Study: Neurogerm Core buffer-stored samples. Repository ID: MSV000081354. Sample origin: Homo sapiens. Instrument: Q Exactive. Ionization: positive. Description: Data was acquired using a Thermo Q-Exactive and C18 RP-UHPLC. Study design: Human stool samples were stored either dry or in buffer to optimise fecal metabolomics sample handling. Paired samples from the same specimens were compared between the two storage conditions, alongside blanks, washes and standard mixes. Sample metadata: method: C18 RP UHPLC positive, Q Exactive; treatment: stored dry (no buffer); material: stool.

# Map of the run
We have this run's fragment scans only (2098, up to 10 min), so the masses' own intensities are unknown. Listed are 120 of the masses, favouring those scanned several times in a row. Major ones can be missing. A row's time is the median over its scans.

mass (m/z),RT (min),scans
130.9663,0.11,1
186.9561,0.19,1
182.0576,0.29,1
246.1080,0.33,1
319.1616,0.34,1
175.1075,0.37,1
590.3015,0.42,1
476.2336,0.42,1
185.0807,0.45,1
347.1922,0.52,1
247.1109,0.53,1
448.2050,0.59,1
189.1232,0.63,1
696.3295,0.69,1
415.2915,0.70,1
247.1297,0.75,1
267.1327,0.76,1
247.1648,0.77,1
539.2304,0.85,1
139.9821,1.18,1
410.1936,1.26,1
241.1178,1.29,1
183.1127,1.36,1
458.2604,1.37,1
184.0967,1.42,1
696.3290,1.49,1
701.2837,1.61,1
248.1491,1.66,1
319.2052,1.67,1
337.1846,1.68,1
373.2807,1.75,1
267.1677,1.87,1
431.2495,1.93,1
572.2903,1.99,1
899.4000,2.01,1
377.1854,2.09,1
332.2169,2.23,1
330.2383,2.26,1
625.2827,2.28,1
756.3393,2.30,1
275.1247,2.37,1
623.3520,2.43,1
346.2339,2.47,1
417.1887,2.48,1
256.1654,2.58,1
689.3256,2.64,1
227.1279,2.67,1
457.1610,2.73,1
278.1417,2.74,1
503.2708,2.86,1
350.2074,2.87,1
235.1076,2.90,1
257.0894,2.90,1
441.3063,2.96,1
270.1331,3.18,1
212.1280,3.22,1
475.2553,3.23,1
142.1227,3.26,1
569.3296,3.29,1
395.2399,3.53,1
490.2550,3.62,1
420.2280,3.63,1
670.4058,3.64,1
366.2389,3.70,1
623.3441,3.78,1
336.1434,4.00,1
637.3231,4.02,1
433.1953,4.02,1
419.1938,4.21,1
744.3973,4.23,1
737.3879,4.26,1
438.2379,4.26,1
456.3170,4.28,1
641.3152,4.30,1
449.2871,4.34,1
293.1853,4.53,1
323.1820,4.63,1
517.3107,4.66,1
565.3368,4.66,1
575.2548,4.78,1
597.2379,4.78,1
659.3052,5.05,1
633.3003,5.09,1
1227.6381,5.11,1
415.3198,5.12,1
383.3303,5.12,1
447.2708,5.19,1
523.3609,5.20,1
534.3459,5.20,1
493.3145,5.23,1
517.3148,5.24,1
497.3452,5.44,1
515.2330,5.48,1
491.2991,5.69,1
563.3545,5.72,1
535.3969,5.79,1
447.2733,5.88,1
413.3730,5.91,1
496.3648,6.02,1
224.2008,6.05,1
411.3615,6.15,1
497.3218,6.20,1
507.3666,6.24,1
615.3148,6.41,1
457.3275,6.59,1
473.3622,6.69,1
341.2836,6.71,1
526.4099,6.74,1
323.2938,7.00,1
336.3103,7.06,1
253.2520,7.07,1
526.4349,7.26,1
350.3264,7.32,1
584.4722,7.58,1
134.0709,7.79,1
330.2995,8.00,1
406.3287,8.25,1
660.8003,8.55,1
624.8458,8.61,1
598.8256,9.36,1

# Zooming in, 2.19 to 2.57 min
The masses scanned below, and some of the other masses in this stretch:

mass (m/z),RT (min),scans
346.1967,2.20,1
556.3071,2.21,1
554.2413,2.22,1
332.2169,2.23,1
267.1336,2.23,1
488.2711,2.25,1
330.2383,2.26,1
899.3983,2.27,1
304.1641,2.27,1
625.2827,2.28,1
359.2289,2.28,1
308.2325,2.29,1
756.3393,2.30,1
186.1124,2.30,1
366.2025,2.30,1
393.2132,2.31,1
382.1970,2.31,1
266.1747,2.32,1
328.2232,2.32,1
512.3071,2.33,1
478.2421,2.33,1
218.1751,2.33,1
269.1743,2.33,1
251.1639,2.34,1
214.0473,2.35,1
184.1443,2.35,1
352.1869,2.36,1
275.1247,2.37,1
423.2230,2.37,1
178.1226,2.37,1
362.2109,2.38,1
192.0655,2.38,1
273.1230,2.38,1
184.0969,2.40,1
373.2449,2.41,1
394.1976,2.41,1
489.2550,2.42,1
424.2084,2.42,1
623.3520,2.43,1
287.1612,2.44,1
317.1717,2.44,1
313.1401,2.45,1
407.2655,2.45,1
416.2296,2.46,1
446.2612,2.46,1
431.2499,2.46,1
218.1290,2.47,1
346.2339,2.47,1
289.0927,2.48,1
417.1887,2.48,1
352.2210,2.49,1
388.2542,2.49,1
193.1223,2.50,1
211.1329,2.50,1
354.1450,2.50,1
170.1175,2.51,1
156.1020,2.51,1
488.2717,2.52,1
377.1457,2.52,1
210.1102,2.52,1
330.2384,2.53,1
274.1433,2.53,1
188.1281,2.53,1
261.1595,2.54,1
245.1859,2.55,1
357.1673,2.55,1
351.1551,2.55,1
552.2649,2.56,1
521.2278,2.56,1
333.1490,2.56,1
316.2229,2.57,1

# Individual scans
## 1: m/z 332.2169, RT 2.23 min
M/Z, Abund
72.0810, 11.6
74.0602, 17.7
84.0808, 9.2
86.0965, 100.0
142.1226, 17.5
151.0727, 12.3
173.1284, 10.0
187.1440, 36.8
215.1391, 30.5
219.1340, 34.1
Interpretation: [M+H]+ of C15H29N3O5; a weak lead is Ile-Thr-Val, CCC(C)C(N)C(=O)NC(C(=O)NC(C(=O)O)C(C)C)C(C)O or something close to it. Estimated probability 0.52. Class: Polypeptides.
Ranked candidates for C15H29N3O5 [M+H]+:
Ile-Thr-Val, CCC(C)C(N)C(=O)NC(C(=O)NC(C(=O)O)C(C)C)C(C)O (41%)
Leu-Thr-Val, CC(C)CC(N)C(=O)NC(C(=O)NC(C(=O)O)C(C)C)C(C)O (7%)
none of these (52%)
Peak formulas, by exact mass:
219.1340 = C9H19N2O4+
215.1391 = C10H19N2O3+
187.1440 = C9H19N2O2+
173.1284 = C8H17N2O2+
142.1226 = C8H16NO+
86.0965 = C5H12N+
84.0808 = C5H10N+
74.0602 = C3H8NO+
72.0810 = C4H10N+

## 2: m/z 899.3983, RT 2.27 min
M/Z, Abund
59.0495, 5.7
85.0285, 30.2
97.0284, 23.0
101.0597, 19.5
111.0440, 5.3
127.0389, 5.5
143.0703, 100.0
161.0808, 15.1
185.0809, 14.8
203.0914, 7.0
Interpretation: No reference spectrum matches. No formula scored well. Small ions: 85.0285 C4H5O2+, 59.0495 C3H7O+.

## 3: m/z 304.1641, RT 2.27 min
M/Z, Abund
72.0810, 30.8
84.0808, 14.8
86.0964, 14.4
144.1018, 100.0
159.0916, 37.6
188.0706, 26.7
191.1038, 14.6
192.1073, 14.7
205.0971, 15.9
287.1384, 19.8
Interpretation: [M+H]+ of C16H21N3O3; a weak lead is Val-trp, CC(C)C(N)C(=O)NC(Cc1c[nH]c2ccccc12)C(=O)O or something close to it. Estimated probability 0.69.
Peak formulas, by exact mass:
287.1384 = C16H19N2O3+ loss of NH3
205.0971 = C11H13N2O2+ loss of C5H9NO
188.0706 = C11H10NO2+
159.0916 = C10H11N2+
144.1018 = C7H14NO2+
86.0964 = C5H12N+
84.0808 = C5H10N+
72.0810 = C4H10N+

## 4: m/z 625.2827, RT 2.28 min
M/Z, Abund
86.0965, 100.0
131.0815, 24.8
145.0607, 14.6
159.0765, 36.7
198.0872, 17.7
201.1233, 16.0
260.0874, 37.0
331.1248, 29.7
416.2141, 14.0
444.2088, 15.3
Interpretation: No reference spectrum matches. No formula scored well. Small ions: 159.0765 C6H11N2O3+, 145.0607 C5H9N2O3+, 131.0815 C5H11N2O2+, 86.0965 C5H12N+. Possible markers: 86.0965 (leucine or isoleucine immonium).

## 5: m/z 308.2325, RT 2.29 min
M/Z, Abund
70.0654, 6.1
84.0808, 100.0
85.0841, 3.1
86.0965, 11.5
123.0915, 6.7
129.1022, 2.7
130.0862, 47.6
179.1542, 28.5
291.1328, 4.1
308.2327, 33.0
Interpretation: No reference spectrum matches. Tentative formulas, best first: C17H30N3O2+, score 0.25. Small ions: 123.0915 C7H11N2+, 86.0965 C5H12N+, 84.0808 C5H10N+, 70.0654 C4H8N+. Possible markers: 84.0808 (lysine or pipecolate immonium).

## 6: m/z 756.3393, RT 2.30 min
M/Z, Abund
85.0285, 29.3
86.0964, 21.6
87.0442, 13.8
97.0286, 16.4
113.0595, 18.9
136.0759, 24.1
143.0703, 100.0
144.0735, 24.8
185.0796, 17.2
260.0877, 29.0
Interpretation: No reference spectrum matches. No formula scored well. Small ions: 136.0759 C8H10NO+, 97.0286 C5H5O2+, 87.0442 C4H7O2+, 86.0964 C5H12N+, 85.0285 C4H5O2+. Possible markers: 136.0759 (tyrosine immonium), 86.0964 (leucine or isoleucine immonium).

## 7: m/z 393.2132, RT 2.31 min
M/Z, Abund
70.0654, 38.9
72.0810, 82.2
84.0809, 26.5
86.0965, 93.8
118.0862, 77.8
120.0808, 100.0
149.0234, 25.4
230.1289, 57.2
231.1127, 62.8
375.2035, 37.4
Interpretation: [M+H]+ of C19H28N4O5; probably Gln-Phe-Val, CC(C)C(NC(=O)C(Cc1ccccc1)NC(=O)C(N)CCC(N)=O)C(=O)O or a near isomer. Estimated probability 0.71.
Peak formulas, by exact mass:
375.2035 = C19H27N4O4+ loss of H2O
231.1127 = C13H15N2O2+
230.1289 = C13H16N3O+
149.0234 = C8H5O3+
120.0808 = C8H10N+
118.0862 = C5H12NO2+
86.0965 = C5H12N+
84.0809 = C5H10N+
72.0810 = C4H10N+
70.0654 = C4H8N+

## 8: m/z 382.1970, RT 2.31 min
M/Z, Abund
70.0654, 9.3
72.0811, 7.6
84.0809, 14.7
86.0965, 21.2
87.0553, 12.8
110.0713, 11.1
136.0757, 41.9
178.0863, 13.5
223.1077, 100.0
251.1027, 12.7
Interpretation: [M+H]+ of C18H27N3O6; a weak lead is Ser-Tyr-Ile, CCC(C)C(NC(=O)C(Cc1ccc(O)cc1)NC(=O)C(N)CO)C(=O)O or something close to it. Estimated probability 0.52. Class: Polypeptides.
Ranked candidates for C18H27N3O6 [M+H]+:
Ser-Tyr-Ile, CCC(C)C(NC(=O)C(Cc1ccc(O)cc1)NC(=O)C(N)CO)C(=O)O (17%)
Ser-Tyr-Leu, CC(C)CC(NC(=O)C(Cc1ccc(O)cc1)NC(=O)C(N)CO)C(=O)O (13%)
none of these (70%)
Peak formulas, by exact mass:
251.1027 = C12H15N2O4+
223.1077 = C11H15N2O3+
178.0863 = C10H12NO2+
136.0757 = C8H10NO+
110.0713 = C5H8N3+
87.0553 = C3H7N2O+
86.0965 = C5H12N+
84.0809 = C5H10N+
72.0811 = C4H10N+
70.0654 = C4H8N+

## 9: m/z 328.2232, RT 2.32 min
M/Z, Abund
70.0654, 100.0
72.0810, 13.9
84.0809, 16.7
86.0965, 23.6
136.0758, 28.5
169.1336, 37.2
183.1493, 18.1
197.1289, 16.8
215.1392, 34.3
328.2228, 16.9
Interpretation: C16H30N3O4+; most likely C16H29N3O4 as [M+H]+. No structure assigned. Estimated probability 0.96.
Ranked candidates for C16H29N3O4 [M+H]+:
Ile-Pro-Val, CCC(C)C(N)C(=O)N1CCCC1C(=O)NC(C(=O)O)C(C)C (28%)
Leu-Pro-Val, CC(C)CC(N)C(=O)N1CCCC1C(=O)NC(C(=O)O)C(C)C (10%)
CCC(C)C(NC(=O)C1CCCN1C(=O)C(N)C(C)C)C(=O)O (3%)
none of these (59%)
Peak formulas, by exact mass:
328.2228 = precursor
215.1392 = C10H19N2O3+
197.1289 = C10H17N2O2+
183.1493 = C10H19N2O+
169.1336 = C9H17N2O+
136.0758 = C8H10NO+
86.0965 = C5H12N+
84.0809 = C5H10N+
72.0810 = C4H10N+
70.0654 = C4H8N+

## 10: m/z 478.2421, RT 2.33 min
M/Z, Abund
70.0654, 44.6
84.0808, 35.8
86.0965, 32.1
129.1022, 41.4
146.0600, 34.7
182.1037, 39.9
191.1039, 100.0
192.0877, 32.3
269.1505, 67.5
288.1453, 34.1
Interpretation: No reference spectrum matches. No formula scored well. Small ions: 86.0965 C5H12N+, 84.0808 C5H10N+, 70.0654 C4H8N+. Possible markers: 86.0965 (leucine or isoleucine immonium), 84.0808 (lysine or pipecolate immonium), 70.0654 (proline immonium).

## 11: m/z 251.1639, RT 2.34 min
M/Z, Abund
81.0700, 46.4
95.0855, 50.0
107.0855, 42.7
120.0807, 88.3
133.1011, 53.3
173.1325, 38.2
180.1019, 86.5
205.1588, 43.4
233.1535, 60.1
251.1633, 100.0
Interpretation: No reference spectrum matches. No formula scored well. Losses from the precursor: H2O to 233.1535, CH2O2 to 205.1588. Small ions: 173.1325 C13H17+, 133.1011 C10H13+, 107.0855 C8H11+, 95.0855 C7H11+, 81.0700 C6H9+.

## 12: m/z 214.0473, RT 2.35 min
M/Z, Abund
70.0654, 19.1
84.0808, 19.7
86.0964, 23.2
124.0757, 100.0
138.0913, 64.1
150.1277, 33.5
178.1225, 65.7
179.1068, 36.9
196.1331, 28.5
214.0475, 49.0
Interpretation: Ion formula probably C10H9NNaO3+. The call may need more than this one scan. Some main peaks are unassigned, so the spectrum may be mixed.

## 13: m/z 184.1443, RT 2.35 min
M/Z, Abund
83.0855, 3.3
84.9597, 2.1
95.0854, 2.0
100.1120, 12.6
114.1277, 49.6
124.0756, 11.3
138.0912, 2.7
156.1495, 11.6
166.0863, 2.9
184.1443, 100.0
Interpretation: C9H18N3O+; most likely C9H17N3O as [M+H]+. No structure assigned. Estimated probability 0.88. Class: Carboxylic acids and derivatives.
Ranked candidates for C9H17N3O [M+H]+:
CCCCCC1C(=O)N=C(N)N1C (in silico) (16%)
none of these (84%)
Peak formulas, by exact mass:
184.1443 = precursor
156.1495 = C8H18N3+ loss of CO
138.0912 = C8H12NO+ loss of CH6N2
124.0756 = C7H10NO+ loss of C2H8N2
114.1277 = C7H16N+ loss of C2H2N2O
100.1120 = C6H14N+ loss of C3H4N2O
95.0854 = C7H11+ loss of C2H7N3O
83.0855 = C6H11+

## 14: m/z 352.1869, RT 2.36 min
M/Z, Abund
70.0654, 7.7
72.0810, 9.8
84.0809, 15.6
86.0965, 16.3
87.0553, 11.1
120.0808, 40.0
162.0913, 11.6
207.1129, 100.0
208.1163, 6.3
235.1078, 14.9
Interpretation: [M+H]+ of C17H25N3O5; probably Ser-Phe-Val, CC(C)C(NC(=O)C(Cc1ccccc1)NC(=O)C(N)CO)C(=O)O or a near isomer. Estimated probability 0.73.
Peak formulas, by exact mass:
235.1078 = C12H15N2O3+
207.1129 = C11H15N2O2+
162.0913 = C10H12NO+
120.0808 = C8H10N+
87.0553 = C3H7N2O+
86.0965 = C5H12N+
84.0809 = C5H10N+
72.0810 = C4H10N+
70.0654 = C4H8N+

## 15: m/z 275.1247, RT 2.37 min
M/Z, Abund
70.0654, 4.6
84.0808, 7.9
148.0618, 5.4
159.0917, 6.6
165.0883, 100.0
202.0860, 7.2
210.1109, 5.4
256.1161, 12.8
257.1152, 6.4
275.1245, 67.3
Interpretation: Ion formula probably C12H15N6O2+. Estimated probability 0.54.
Peak formulas, by exact mass:
275.1245 = precursor
257.1152 = C12H13N6O+ loss of H2O
165.0883 = C6H9N6+
159.0917 = C10H11N2+
148.0618 = C6H6N5+
84.0808 = C5H10N+
70.0654 = C4H8N+

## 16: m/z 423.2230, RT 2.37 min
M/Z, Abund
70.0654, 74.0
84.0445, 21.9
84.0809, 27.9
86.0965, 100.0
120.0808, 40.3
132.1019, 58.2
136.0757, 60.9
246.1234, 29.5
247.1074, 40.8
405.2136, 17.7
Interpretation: C20H31N4O6+; most likely C20H30N4O6 as [M+H]+. No structure assigned. Estimated probability 0.98. Class: Polypeptides.
Ranked candidates for C20H30N4O6 [M+H]+:
Gln-Tyr-Leu, CC(C)CC(NC(=O)C(Cc1ccc(O)cc1)NC(=O)C(N)CCC(N)=O)C(=O)O (17%)
Gln-Tyr-Ile, CCC(C)C(NC(=O)C(Cc1ccc(O)cc1)NC(=O)C(N)CCC(N)=O)C(=O)O (14%)
none of these (69%)
Peak formulas, by exact mass:
405.2136 = C20H29N4O5+ loss of H2O
247.1074 = C13H15N2O3+
246.1234 = C13H16N3O2+
136.0757 = C8H10NO+
132.1019 = C6H14NO2+
120.0808 = C8H10N+
86.0965 = C5H12N+
84.0809 = C5H10N+
84.0445 = C4H6NO+
70.0654 = C4H8N+

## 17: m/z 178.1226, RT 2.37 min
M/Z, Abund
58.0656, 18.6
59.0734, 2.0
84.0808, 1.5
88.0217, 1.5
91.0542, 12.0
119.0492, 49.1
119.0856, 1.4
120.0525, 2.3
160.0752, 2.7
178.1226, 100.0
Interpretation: Ion formula C11H16NO+; adduct and structure open. Estimated probability 1.00.
Ranked candidates for C11H16NO [M]+:
(3-formylphenyl)methyl-trimethylazanium, C[N+](C)(C)Cc1cccc(C=O)c1 (34%)
(2-formylphenyl)methyl-trimethylazanium, C[N+](C)(C)Cc1ccccc1C=O (27%)
trimethyl(phenacyl)azanium, C[N+](C)(C)CC(=O)c1ccccc1 (16%)
(4-formylphenyl)methyl-trimethylazanium, C[N+](C)(C)Cc1ccc(C=O)cc1 (4%)
none of these (19%)
Peak formulas, by exact mass:
178.1226 = precursor
119.0492 = C8H7O+ loss of C3H9N
91.0542 = C7H7+ loss of C4H9NO
58.0656 = C3H8N+

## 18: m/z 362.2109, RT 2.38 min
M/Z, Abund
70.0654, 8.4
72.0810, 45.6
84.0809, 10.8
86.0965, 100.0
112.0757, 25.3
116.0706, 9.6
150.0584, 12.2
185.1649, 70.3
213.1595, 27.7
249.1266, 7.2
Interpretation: C16H32N3O4S+; most likely C16H31N3O4S as [M+H]+. No structure assigned. Estimated probability 0.98. Class: Polypeptides.
Ranked candidates for C16H31N3O4S [M+H]+:
Ile-Val-Met, CCC(C)C(N)C(=O)NC(C(=O)NC(CCSC)C(=O)O)C(C)C (19%)
Leu-Val-Met, CSCCC(NC(=O)C(NC(=O)C(N)CC(C)C)C(C)C)C(=O)O (5%)
Val-Ile-Met, CCC(C)C(NC(=O)C(N)C(C)C)C(=O)NC(CCSC)C(=O)O (4%)
none of these (72%)
Peak formulas, by exact mass:
249.1266 = C10H21N2O3S+
213.1595 = C11H21N2O2+
185.1649 = C10H21N2O+
150.0584 = C5H12NO2S+
116.0706 = C5H10NO2+
112.0757 = C6H10NO+
86.0965 = C5H12N+
84.0809 = C5H10N+
72.0810 = C4H10N+
70.0654 = C4H8N+

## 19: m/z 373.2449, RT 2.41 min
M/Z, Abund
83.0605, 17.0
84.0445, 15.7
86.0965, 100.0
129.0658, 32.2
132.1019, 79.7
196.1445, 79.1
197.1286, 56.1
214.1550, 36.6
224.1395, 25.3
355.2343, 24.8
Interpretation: C17H33N4O5+; most likely C17H32N4O5 as [M+H]+. No structure assigned. Estimated probability 0.99.
Ranked candidates for C17H32N4O5 [M+H]+:
Gln-Ile-Leu, CCC(C)C(NC(=O)C(N)CCC(N)=O)C(=O)NC(CC(C)C)C(=O)O (8%)
Gln-Leu-Ile, CCC(C)C(NC(=O)C(CC(C)C)NC(=O)C(N)CCC(N)=O)C(=O)O (5%)
Gln-Leu-Leu, CC(C)CC(NC(=O)C(CC(C)C)NC(=O)C(N)CCC(N)=O)C(=O)O (5%)
none of these (82%)
Peak formulas, by exact mass:
355.2343 = C17H31N4O4+ loss of H2O
224.1395 = C11H18N3O2+
214.1550 = C10H20N3O2+
197.1286 = C10H17N2O2+
196.1445 = C10H18N3O+
132.1019 = C6H14NO2+
129.0658 = C5H9N2O2+
86.0965 = C5H12N+
84.0445 = C4H6NO+
83.0605 = C4H7N2+

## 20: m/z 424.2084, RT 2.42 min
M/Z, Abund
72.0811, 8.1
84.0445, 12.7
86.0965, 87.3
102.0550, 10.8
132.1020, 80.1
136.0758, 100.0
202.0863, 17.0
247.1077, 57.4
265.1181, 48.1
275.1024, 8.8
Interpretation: [M+H]+ of C20H29N3O7; a weak lead is Glu-Leu-Tyr, CC(C)CC(NC(=O)C(N)CCC(=O)O)C(=O)NC(Cc1ccc(O)cc1)C(=O)O or something close to it. Estimated probability 0.52. Class: Polypeptides.
Peak formulas, by exact mass:
275.1024 = C14H15N2O4+
265.1181 = C13H17N2O4+
247.1077 = C13H15N2O3+
202.0863 = C12H12NO2+
136.0758 = C8H10NO+
132.1020 = C6H14NO2+
102.0550 = C4H8NO2+
86.0965 = C5H12N+
84.0445 = C4H6NO+
72.0811 = C4H10N+

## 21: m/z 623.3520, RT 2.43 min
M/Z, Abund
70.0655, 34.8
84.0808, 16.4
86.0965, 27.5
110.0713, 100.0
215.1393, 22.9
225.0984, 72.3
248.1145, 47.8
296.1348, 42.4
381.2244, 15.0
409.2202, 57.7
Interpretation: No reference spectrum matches. No formula scored well. Small ions: 86.0965 C5H12N+, 84.0808 C5H10N+, 70.0655 C4H8N+. Possible markers: 86.0965 (leucine or isoleucine immonium), 84.0808 (lysine or pipecolate immonium), 70.0655 (proline immonium).

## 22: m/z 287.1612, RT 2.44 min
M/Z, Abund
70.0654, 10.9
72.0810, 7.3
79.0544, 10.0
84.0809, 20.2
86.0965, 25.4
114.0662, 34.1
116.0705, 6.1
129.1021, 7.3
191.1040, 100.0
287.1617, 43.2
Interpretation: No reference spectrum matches. No formula scored well. Small ions: 116.0705 C5H10NO2+, 86.0965 C5H12N+, 84.0809 C5H10N+, 79.0544 C6H7+, 72.0810 C4H10N+, 70.0654 C4H8N+. Possible markers: 86.0965 (leucine or isoleucine immonium), 84.0809 (lysine or pipecolate immonium).

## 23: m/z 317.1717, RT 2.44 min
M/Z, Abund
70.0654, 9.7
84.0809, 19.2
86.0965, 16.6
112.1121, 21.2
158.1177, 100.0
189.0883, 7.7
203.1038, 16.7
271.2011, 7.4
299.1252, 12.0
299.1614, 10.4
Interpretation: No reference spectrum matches. No formula scored well. Losses from the precursor: H2O to 299.1614. Small ions: 158.1177 C8H16NO2+, 112.1121 C7H14N+, 86.0965 C5H12N+, 84.0809 C5H10N+, 70.0654 C4H8N+. Possible markers: 86.0965 (leucine or isoleucine immonium), 84.0809 (lysine or pipecolate immonium).

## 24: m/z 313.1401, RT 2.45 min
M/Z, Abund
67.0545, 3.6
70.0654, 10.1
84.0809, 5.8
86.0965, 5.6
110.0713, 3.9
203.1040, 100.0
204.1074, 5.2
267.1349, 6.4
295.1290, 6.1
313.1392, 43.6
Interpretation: Ion formula probably C14H21N2O6+. This scan alone may not settle the call.

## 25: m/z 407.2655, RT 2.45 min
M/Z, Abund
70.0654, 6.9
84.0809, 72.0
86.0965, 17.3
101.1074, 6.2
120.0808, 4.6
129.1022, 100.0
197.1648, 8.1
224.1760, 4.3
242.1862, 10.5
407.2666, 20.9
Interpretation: C21H35N4O4+; most likely C21H34N4O4 as [M+H]+. No structure assigned. Estimated probability 1.00. Class: Polypeptides.
Ranked candidates for C21H34N4O4 [M+H]+:
Lys-Leu-Phe, CC(C)CC(NC(=O)C(N)CCCCN)C(=O)NC(Cc1ccccc1)C(=O)O (17%)
Lys-Ile-Phe, CCC(C)C(NC(=O)C(N)CCCCN)C(=O)NC(Cc1ccccc1)C(=O)O (12%)
Leu-Lys-Phe, CC(C)CC(N)C(=O)NC(CCCCN)C(=O)NC(Cc1ccccc1)C(=O)O (5%)
none of these (66%)
Peak formulas, by exact mass:
407.2666 = precursor
242.1862 = C12H24N3O2+
224.1760 = C12H22N3O+
197.1648 = C11H21N2O+
129.1022 = C6H13N2O+
120.0808 = C8H10N+
101.1074 = C5H13N2+
86.0965 = C5H12N+
84.0809 = C5H10N+
70.0654 = C4H8N+

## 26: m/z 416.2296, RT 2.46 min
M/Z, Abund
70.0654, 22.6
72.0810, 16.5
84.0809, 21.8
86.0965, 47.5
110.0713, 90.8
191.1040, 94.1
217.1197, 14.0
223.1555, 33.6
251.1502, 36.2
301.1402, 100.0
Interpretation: C21H30N5O4+; most likely C21H29N5O4 as [M+H]+. No structure assigned. Estimated probability 0.82.
Ranked candidates for C21H29N5O4 [M+H]+:
CC(C)CC(N)C(=O)NC(Cc1cnc[nH]1)C(=O)NC(Cc1ccccc1)C(=O)O (14%)
CC(C)CC(NC(=O)C(N)Cc1cnc[nH]1)C(=O)NC(Cc1ccccc1)C(=O)O (14%)
CCC(C)C(NC(=O)C(N)Cc1cnc[nH]1)C(=O)NC(Cc1ccccc1)C(=O)O (9%)
CCC(C)C(N)C(=O)NC(Cc1cnc[nH]1)C(=O)NC(Cc1ccccc1)C(=O)O (7%)
CC(C)CC(NC(=O)C(Cc1cnc[nH]1)NC(=O)C(N)Cc1ccccc1)C(=O)O (5%)
none of these (51%)
Peak formulas, by exact mass:
301.1402 = C16H19N3O3+•
251.1502 = C12H19N4O2+
223.1555 = C11H19N4O+
217.1197 = C12H15N3O+•
110.0713 = C5H8N3+
86.0965 = C5H12N+
84.0809 = C5H10N+
72.0810 = C4H10N+
70.0654 = C4H8N+

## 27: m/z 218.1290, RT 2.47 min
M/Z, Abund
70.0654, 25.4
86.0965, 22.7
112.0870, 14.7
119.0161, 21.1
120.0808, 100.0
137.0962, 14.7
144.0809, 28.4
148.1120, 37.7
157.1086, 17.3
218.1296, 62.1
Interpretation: Ion formula probably C12H16N3O+. The call may need more than this one scan. Estimated probability 0.71.
Peak formulas, by exact mass:
218.1296 = precursor
148.1120 = C10H14N+ loss of C2H2N2O
144.0809 = C10H10N+ loss of C2H6N2O
137.0962 = C9H13O+ loss of C3H3N3
120.0808 = C8H10N+ loss of C4H6N2O
112.0870 = C5H10N3+
86.0965 = C5H12N+
70.0654 = C4H8N+

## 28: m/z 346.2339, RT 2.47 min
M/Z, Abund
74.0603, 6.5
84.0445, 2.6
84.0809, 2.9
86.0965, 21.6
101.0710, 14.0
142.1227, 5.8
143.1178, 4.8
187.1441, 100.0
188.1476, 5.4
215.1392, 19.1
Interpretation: C16H32N3O5+; most likely C16H31N3O5 as [M+H]+. No structure assigned. Estimated probability 0.98. Class: Polypeptides.
Ranked candidates for C16H31N3O5 [M+H]+:
Thr-Ile-Ile, CCC(C)C(NC(=O)C(NC(=O)C(N)C(C)O)C(C)CC)C(=O)O (13%)
Thr-Ile-Leu, CCC(C)C(NC(=O)C(N)C(C)O)C(=O)NC(CC(C)C)C(=O)O (7%)
Thr-Leu-Ile, CCC(C)C(NC(=O)C(CC(C)C)NC(=O)C(N)C(C)O)C(=O)O (5%)
none of these (75%)
Peak formulas, by exact mass:
215.1392 = C10H19N2O3+
187.1441 = C9H19N2O2+
143.1178 = C7H15N2O+
142.1227 = C8H16NO+
101.0710 = C4H9N2O+
86.0965 = C5H12N+
74.0603 = C3H8NO+

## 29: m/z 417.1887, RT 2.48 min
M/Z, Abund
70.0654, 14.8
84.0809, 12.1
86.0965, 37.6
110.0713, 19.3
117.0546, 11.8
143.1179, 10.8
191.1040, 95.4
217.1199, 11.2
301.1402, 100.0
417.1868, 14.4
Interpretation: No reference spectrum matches. No formula scored well. Small ions: 117.0546 C5H9O3+, 86.0965 C5H12N+, 84.0809 C5H10N+, 70.0654 C4H8N+. Possible markers: 86.0965 (leucine or isoleucine immonium).

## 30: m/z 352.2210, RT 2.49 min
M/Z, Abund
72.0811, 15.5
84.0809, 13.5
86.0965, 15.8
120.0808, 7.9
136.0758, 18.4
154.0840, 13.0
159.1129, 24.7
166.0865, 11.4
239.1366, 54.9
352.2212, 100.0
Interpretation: C16H31N3NaO4+; most likely C16H31N3O4 as [M+Na]+. No structure assigned. Estimated probability 0.72.
Ranked candidates for C16H31N3O4 [M+Na]+:
Val-Val-Ile, CCC(C)C(NC(=O)C(NC(=O)C(N)C(C)C)C(C)C)C(=O)O (10%)
Val-Val-Leu, CC(C)CC(NC(=O)C(NC(=O)C(N)C(C)C)C(C)C)C(=O)O (3%)
none of these (87%)
Peak formulas, by exact mass:
352.2212 = precursor
239.1366 = C10H20N2NaO3+
166.0865 = C9H12NO2+
159.1129 = C7H15N2O2+
154.0840 = C6H13NNaO2+
136.0758 = C8H10NO+
120.0808 = C8H10N+
86.0965 = C5H12N+
84.0809 = C5H10N+
72.0811 = C4H10N+

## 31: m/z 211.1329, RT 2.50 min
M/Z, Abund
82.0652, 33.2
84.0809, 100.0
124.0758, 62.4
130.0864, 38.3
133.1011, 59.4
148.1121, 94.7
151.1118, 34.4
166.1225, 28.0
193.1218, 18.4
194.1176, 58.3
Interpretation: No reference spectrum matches. No formula scored well. Losses from the precursor: H2O to 193.1218, C2H4O2 to 151.1118. Small ions: 148.1121 C10H14N+, 133.1011 C10H13+.

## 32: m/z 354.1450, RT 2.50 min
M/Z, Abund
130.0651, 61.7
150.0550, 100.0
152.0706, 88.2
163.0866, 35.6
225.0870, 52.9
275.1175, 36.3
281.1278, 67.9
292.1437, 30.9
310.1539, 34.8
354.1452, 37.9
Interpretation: [M+H]+ of C19H19N3O4; best candidate, uncertain: Cc1ncc(CO)c(C2NC(C(=O)O)Cc3c2[nH]c2ccccc32)c1O. Estimated probability 0.51.
Ranked candidates for C19H19N3O4 [M+H]+:
Cc1ncc(CO)c(C2NC(C(=O)O)Cc3c2[nH]c2ccccc32)c1O (51%)
none of these (49%)
Peak formulas, by exact mass:
354.1452 = precursor
310.1539 = C18H20N3O2+ loss of CO2
292.1437 = C18H18N3O+ loss of CH2O3
281.1278 = C17H17N2O2+ loss of C2H3NO2
275.1175 = C18H15N2O+ loss of CH5NO3
225.0870 = C10H13N2O4+
163.0866 = C9H11N2O+
152.0706 = C8H10NO2+
150.0550 = C8H8NO2+
130.0651 = C9H8N+

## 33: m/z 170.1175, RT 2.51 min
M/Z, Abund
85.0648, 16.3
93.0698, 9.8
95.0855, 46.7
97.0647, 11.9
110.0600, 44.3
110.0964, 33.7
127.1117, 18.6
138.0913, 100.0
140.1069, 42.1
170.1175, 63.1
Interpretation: C9H16NO2+; most likely C9H15NO2 as [M+H]+. No structure assigned. Estimated probability 0.83.
Peak formulas, by exact mass:
170.1175 = precursor
140.1069 = C8H14NO+ loss of CH2O
138.0913 = C8H12NO+ loss of CH4O
127.1117 = C8H15O+ loss of HNCO
110.0964 = C7H12N+ loss of C2H4O2
110.0600 = C6H8NO+ loss of C3H8O
97.0647 = C6H9O+ loss of C3H7NO
95.0855 = C7H11+ loss of C2H5NO2
93.0698 = C7H9+ loss of C2H7NO2
85.0648 = C5H9O+ loss of C4H7NO

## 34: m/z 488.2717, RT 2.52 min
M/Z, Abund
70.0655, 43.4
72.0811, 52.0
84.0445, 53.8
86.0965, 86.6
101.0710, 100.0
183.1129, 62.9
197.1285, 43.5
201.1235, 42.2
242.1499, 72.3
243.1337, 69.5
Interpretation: C21H38N5O8+; most likely C21H37N5O8 as [M+H]+. No structure assigned. Estimated probability 0.99.
Peak formulas, by exact mass:
243.1337 = C11H19N2O4+
242.1499 = C11H20N3O3+
201.1235 = C9H17N2O3+
197.1285 = C10H17N2O2+
183.1129 = C9H15N2O2+
101.0710 = C4H9N2O+
86.0965 = C5H12N+
84.0445 = C4H6NO+
72.0811 = C4H10N+
70.0655 = C4H8N+

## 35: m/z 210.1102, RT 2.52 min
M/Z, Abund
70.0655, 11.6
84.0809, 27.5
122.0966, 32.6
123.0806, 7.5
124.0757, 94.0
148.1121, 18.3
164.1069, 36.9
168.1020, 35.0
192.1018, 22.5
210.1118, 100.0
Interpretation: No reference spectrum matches. No formula scored well. Small ions: 84.0809 C5H10N+, 70.0655 C4H8N+. Possible markers: 84.0809 (lysine or pipecolate immonium).

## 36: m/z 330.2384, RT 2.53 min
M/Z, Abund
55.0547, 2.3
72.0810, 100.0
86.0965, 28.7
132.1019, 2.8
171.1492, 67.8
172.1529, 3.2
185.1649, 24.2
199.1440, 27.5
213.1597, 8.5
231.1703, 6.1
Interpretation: Appears at about the same time as scan 30, and the two masses fit one molecule, C16H31N3O4, as [M+Na]+ there and [M+H]+ here. That would make the ion C16H32N3O4+.
Ranked candidates for C16H31N3O4 [M+H]+:
Val-Val-Leu, CC(C)CC(NC(=O)C(NC(=O)C(N)C(C)C)C(C)C)C(=O)O (29%)
Val-Val-Ile, CCC(C)C(NC(=O)C(NC(=O)C(N)C(C)C)C(C)C)C(=O)O (18%)
none of these (53%)
Peak formulas, by exact mass:
231.1703 = C11H23N2O3+ loss of C5H9NO
213.1597 = C11H21N2O2+
199.1440 = C10H19N2O2+
185.1649 = C10H21N2O+
171.1492 = C9H19N2O+
86.0965 = C5H12N+
72.0810 = C4H10N+

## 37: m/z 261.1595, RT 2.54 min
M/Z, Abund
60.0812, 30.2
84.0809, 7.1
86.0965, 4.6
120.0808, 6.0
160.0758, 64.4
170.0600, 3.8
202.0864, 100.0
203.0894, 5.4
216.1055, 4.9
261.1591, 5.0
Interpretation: [M]+ of C15H21N2O2, probably COC(=O)C(Cc1c[nH]c2ccccc12)[N+](C)(C)C. Estimated probability 0.72. Class: Carboxylic acids and derivatives.
Ranked candidates for C15H21N2O2 [M]+:
COC(=O)C(Cc1c[nH]c2ccccc12)[N+](C)(C)C (72%)
none of these (28%)
Peak formulas, by exact mass:
261.1591 = precursor
202.0864 = C12H12NO2+ from *C(Cc1c[nH]c2ccccc12)C(=O)OC
160.0758 = C10H10NO+
120.0808 = C8H10N+
86.0965 = C5H12N+
84.0809 = C5H10N+
60.0812 = C3H10N+ protonated trimethylamine

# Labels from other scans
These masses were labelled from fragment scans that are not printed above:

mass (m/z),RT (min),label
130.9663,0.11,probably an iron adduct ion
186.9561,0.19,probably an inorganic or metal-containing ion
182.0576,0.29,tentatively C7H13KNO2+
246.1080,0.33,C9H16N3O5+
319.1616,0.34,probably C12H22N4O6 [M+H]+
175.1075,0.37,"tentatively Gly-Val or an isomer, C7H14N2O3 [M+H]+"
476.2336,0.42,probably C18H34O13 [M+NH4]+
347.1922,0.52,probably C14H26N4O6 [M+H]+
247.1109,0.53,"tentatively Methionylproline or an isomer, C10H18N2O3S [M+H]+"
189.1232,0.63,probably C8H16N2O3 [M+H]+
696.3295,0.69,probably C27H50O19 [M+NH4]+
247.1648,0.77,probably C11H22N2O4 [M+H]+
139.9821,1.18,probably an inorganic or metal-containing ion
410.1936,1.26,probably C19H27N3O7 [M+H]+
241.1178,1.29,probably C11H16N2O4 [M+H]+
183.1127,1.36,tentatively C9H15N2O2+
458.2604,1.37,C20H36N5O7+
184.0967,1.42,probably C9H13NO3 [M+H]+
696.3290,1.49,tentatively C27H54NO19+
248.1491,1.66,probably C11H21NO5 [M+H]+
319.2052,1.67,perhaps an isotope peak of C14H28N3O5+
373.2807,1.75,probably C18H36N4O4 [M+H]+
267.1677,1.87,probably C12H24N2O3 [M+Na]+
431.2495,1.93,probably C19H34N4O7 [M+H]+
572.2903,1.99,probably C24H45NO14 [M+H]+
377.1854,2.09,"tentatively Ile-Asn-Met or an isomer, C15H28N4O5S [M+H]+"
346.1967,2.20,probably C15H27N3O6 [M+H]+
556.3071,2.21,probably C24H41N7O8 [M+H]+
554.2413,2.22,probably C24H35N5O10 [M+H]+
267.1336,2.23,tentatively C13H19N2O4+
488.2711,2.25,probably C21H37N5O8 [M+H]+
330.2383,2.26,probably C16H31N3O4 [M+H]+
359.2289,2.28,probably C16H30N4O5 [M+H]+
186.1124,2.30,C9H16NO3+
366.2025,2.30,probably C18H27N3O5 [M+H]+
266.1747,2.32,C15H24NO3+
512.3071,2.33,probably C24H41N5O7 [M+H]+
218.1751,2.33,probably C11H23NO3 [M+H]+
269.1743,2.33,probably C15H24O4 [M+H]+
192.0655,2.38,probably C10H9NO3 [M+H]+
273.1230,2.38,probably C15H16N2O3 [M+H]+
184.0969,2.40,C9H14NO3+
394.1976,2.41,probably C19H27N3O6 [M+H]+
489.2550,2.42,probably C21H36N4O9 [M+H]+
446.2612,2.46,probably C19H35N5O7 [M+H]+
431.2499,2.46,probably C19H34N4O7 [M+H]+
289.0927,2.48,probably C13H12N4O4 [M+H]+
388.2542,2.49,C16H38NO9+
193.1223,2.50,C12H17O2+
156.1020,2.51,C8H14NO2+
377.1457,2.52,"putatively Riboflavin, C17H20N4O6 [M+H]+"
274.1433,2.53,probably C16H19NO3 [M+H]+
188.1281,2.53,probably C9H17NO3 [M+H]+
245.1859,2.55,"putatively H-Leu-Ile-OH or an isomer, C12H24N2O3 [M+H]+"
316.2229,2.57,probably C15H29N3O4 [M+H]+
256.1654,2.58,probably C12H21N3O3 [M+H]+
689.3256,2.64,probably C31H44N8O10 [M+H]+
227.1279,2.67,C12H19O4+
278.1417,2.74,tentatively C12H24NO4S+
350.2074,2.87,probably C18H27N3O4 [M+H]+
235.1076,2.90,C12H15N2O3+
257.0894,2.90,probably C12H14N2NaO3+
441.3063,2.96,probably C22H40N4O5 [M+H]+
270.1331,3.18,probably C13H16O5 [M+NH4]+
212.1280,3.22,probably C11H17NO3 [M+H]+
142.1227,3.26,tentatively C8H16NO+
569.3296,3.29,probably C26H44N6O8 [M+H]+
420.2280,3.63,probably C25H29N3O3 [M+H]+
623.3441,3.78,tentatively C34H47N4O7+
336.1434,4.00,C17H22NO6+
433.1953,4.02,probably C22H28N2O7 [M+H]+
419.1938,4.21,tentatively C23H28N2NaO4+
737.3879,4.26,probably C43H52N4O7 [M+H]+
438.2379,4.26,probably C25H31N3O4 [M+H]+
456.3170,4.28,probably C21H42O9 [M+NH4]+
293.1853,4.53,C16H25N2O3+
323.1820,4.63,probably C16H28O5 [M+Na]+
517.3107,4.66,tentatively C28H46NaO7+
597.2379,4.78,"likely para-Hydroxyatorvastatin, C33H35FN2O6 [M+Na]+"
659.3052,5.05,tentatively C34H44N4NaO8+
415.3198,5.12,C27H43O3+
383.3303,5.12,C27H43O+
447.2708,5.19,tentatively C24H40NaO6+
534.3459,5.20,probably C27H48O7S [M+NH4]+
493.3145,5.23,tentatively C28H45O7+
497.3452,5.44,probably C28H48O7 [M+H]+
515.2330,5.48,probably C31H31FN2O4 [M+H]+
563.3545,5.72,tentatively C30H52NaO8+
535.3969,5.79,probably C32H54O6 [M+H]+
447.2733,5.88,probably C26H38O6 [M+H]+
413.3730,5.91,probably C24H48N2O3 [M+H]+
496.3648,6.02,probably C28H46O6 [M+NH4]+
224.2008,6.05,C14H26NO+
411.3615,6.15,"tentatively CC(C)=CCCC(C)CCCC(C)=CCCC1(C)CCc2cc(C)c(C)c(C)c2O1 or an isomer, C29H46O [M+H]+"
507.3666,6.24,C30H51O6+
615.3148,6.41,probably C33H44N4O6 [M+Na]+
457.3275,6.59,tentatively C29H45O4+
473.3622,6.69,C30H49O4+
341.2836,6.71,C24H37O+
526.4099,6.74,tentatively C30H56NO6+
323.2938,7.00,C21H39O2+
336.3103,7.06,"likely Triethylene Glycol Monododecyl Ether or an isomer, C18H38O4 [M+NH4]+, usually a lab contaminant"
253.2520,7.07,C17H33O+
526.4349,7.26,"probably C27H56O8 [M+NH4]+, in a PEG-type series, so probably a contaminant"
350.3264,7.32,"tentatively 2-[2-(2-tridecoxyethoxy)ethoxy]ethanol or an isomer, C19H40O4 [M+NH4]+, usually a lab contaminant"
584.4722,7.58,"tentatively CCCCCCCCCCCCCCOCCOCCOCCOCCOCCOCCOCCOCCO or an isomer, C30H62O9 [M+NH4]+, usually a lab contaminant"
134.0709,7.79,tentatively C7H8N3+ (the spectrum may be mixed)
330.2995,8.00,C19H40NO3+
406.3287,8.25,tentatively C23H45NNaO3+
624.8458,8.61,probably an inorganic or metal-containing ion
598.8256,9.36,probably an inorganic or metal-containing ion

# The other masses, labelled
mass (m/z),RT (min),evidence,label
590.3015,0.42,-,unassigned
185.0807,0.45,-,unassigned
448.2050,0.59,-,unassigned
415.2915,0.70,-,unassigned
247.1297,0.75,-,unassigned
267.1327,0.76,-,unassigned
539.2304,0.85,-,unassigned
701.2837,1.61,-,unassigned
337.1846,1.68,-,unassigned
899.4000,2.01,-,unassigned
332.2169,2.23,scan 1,"tentatively Ile-Thr-Val or an isomer, C15H29N3O5 [M+H]+"
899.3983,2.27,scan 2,unassigned
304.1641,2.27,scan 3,"tentatively Val-trp or an isomer, C16H21N3O3 [M+H]+"
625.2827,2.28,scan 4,unassigned
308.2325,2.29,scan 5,unassigned
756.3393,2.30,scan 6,unassigned
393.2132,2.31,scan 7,"likely Gln-Phe-Val or an isomer, C19H28N4O5 [M+H]+"
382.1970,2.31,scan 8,"tentatively Ser-Tyr-Ile or an isomer, C18H27N3O6 [M+H]+"
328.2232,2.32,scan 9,probably C16H29N3O4 [M+H]+
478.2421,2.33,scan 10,unassigned
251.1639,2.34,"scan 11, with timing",probably [M+H-H2O]+ of the molecule that gives 269.1743 (C15H24O4)
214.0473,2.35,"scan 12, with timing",probably [M+Na]+ of the molecule that gives 192.0655 (C10H9NO3)
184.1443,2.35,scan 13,probably C9H17N3O [M+H]+
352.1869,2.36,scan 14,"likely Ser-Phe-Val or an isomer, C17H25N3O5 [M+H]+"
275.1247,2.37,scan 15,tentatively C12H15N6O2+
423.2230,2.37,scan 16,probably C20H30N4O6 [M+H]+
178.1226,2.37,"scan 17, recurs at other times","C11H16NO+ (perhaps background, or a peak's tail)"
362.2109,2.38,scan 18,probably C16H31N3O4S [M+H]+
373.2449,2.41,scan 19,probably C17H32N4O5 [M+H]+
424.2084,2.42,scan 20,"tentatively Glu-Leu-Tyr or an isomer, C20H29N3O7 [M+H]+"
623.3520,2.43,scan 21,unassigned
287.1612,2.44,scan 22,unassigned
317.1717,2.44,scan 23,unassigned
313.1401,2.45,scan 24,tentatively C14H21N2O6+
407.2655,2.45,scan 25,probably C21H34N4O4 [M+H]+
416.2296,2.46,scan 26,probably C21H29N5O4 [M+H]+
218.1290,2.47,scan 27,tentatively C12H16N3O+
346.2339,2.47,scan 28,probably C16H31N3O5 [M+H]+
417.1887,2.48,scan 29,unassigned
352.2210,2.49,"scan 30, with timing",probably [M+Na]+ of the molecule that gives 330.2384 (C16H31N3O4)
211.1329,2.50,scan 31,unassigned
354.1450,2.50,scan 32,"tentatively Cc1ncc(CO)c(C2NC(C(=O)O)Cc3c2[nH]c2ccccc32)c1O, C19H19N3O4 [M+H]+"
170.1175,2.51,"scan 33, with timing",probably [M+H-H2O]+ of the molecule that gives 188.1281 (C9H17NO3)
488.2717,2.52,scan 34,probably C21H37N5O8 [M+H]+
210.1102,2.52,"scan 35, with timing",probably [M+Na]+ of the molecule that gives 188.1281 (C9H17NO3)
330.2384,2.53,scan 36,probably C16H31N3O4 [M+H]+
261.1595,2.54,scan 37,"likely COC(=O)C(Cc1c[nH]c2ccccc12)[N+](C)(C)C, C15H21N2O2 [M]+"
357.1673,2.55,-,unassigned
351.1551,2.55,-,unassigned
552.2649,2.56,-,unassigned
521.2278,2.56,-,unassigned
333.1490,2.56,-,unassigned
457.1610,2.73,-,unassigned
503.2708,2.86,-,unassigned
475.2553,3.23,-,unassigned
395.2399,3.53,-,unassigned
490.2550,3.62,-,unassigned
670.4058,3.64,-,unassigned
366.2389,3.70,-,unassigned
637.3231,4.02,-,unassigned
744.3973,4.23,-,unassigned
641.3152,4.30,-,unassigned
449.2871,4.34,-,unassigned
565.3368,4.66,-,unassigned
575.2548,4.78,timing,probably [M+H]+ of the molecule that gives 597.2379 (likely para-Hydroxyatorvastatin)
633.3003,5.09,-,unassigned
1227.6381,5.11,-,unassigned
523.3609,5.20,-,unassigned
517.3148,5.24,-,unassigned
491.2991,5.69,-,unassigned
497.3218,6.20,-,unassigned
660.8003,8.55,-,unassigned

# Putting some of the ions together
- At 2.33 min, 2 masses probably come from one molecule, C15H24O4: 269.1743 [M+H]+ and 251.1639 [M+H-H2O]+.
- At 2.38 min, 2 masses probably come from one molecule, C10H9NO3: 192.0655 [M+H]+ and 214.0473 [M+Na]+.
- At 2.53 min, 2 masses probably come from one molecule, C16H31N3O4: 330.2384 [M+H]+ and 352.2210 [M+Na]+.
- At 2.53 min, 3 masses probably come from one molecule, C9H17NO3: 188.1281 [M+H]+, 210.1102 [M+Na]+ and 170.1175 [M+H-H2O]+.
- At 4.78 min, 2 masses probably come from one molecule, likely para-Hydroxyatorvastatin (C33H35FN2O6): 597.2379 [M+Na]+ and 575.2548 [M+H]+.